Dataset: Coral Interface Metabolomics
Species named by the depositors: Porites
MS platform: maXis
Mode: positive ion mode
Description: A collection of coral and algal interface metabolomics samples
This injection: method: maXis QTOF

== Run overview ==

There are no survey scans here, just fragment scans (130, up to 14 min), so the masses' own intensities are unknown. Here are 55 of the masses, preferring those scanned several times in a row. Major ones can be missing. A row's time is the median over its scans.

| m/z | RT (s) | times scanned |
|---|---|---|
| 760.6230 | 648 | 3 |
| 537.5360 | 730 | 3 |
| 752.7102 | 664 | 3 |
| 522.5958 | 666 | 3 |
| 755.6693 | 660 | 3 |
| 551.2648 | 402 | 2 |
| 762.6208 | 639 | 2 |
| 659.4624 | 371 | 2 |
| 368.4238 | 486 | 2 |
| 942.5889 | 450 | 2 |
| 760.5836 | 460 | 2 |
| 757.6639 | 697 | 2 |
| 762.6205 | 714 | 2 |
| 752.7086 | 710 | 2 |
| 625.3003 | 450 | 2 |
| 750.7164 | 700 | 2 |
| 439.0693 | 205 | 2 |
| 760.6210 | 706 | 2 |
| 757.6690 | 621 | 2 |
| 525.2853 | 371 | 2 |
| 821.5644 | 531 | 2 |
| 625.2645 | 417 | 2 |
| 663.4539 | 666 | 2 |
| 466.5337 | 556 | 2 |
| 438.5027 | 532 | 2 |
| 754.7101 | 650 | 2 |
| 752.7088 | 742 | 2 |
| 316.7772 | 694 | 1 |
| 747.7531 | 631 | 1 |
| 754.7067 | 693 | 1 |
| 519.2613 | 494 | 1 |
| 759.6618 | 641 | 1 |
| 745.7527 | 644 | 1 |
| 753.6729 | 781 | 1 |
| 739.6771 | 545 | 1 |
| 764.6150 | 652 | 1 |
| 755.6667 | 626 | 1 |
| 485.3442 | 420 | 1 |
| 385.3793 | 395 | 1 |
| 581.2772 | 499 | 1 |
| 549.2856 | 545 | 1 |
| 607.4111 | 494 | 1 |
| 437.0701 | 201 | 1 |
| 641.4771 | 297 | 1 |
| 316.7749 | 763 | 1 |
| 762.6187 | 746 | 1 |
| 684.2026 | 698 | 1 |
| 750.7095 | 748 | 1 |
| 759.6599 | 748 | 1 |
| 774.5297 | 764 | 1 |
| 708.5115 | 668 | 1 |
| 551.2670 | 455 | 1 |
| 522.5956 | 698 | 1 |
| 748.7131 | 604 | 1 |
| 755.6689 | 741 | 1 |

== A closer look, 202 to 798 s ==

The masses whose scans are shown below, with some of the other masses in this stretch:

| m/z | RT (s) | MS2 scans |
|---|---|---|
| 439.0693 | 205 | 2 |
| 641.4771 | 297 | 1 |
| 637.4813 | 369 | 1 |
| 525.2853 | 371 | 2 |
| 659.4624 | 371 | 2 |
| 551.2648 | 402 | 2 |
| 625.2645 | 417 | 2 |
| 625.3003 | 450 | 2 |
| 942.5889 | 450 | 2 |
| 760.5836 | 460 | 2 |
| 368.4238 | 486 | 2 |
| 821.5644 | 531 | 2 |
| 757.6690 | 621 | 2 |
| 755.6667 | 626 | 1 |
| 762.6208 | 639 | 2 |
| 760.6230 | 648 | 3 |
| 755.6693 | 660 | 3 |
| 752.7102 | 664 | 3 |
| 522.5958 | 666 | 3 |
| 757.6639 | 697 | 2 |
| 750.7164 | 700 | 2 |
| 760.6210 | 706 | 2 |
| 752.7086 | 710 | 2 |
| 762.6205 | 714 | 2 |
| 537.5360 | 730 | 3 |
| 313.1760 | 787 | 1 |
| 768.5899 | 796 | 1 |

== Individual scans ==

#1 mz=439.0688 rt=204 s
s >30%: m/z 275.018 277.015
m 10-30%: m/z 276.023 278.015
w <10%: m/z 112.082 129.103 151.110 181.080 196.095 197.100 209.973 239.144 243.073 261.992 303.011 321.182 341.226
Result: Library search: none. No confident formula. Precursor loses C6H10O5 to 277.015. Small ions: 129.103 C6H13N2O+.

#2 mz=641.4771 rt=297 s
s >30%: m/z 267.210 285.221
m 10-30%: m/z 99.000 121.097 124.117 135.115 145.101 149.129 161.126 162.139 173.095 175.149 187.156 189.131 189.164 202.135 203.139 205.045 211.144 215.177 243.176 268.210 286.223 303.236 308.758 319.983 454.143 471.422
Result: Composition C40H65O6+; not identified further. Some main peaks are unassigned, so the spectrum may be mixed.

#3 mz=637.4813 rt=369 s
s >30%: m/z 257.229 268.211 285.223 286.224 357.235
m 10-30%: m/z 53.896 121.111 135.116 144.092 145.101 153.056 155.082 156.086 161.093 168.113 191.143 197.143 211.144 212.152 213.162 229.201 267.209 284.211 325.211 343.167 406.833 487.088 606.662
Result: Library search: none. No confident formula. Small ions: 155.082 C7H11N2O2+, 145.101 C11H13+, 135.116 C10H15+.

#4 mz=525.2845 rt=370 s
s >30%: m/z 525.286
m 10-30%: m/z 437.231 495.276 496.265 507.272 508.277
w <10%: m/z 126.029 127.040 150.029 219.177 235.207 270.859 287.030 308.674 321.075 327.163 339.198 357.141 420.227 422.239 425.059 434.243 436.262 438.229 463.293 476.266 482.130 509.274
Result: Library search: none. No confident formula. Precursor loses CH2O to 495.276. Small ions: 127.040 C6H7O3+.

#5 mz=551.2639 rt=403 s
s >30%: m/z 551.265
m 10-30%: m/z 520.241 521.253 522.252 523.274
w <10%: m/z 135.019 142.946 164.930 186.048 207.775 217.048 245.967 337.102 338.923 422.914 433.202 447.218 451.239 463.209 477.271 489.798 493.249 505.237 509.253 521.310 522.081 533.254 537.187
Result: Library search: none. No confident formula. Precursor loses H2O to 533.254, CH2O to 521.253, C2H2O to 509.253.

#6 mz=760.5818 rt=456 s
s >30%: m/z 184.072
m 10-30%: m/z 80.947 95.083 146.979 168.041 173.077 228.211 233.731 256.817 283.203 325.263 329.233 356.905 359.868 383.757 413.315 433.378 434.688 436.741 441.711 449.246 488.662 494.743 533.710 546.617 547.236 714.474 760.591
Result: Best ion formula, uncertain: C42H83NO8P+. Some main peaks are unassigned, so the spectrum may be mixed.

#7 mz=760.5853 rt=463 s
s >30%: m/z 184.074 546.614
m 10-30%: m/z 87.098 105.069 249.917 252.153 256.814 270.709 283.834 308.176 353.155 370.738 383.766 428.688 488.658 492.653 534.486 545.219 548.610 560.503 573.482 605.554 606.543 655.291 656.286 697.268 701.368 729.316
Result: [M+H]+ of PC 34:1, C42H82NO8P (rule-based lipid annotation). Sum composition; the individual chains are not resolved.
Peak assignments:
105.069 = C8H9+
184.074 = C5H15NO4P+
534.486 = C34H64NO3+
548.610 = C38H78N+
560.503 = C36H66NO3+
605.554 = C39H73O4+
606.543 = C38H72NO4+

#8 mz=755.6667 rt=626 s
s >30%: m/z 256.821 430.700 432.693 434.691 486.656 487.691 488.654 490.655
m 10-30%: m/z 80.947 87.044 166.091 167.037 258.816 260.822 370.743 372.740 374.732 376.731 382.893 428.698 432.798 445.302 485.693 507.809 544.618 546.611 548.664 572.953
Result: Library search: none. No confident formula. Small ions: 87.044 C4H7O2+.

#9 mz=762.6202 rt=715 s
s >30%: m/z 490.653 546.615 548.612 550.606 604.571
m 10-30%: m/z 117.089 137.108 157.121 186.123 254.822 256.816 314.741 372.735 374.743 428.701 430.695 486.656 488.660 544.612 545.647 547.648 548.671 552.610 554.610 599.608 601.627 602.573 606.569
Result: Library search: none. No confident formula. Small ions: 137.108 C8H13N2+.

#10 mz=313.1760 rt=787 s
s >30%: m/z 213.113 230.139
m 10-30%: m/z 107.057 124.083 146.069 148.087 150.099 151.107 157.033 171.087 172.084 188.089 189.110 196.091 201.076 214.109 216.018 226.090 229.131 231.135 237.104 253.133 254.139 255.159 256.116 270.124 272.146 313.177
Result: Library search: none. No confident formula.

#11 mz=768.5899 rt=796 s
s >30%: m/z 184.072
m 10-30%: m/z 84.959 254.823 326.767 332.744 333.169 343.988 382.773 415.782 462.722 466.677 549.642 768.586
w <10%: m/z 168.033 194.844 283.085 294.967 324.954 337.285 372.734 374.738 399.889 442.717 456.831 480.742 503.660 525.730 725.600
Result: [M+H]+ of PC O-36:4, C44H82NO7P (rule-based lipid annotation).
Peak assignments:
337.285 = C18H42O3P+
768.586 = C44H83NO7P+ precursor

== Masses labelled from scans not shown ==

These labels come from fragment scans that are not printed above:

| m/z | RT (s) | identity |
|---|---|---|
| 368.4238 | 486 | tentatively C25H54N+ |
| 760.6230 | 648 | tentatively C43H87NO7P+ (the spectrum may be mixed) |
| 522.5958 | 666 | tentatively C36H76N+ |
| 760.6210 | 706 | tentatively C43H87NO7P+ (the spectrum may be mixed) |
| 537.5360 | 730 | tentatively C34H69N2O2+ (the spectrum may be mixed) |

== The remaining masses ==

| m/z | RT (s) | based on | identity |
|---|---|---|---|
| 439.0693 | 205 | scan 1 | not assigned |
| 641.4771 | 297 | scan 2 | probably C40H65O6+ (the spectrum may be mixed) |
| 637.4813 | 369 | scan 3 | not assigned |
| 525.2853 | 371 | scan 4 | not assigned |
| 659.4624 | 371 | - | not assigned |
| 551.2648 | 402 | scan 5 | not assigned |
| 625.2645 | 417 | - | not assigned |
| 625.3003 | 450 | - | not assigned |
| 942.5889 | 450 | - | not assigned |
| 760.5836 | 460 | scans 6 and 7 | PC 34:1, C42H82NO8P [M+H]+ |
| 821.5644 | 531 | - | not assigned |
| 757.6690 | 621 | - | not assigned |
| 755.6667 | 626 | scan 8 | not assigned |
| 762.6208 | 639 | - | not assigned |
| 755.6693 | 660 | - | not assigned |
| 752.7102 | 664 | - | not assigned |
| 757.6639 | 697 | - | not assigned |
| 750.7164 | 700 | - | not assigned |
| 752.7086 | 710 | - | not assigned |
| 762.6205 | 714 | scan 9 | not assigned |
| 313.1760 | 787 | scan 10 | not assigned |
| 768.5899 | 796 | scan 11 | PC O-36:4, C44H82NO7P [M+H]+ |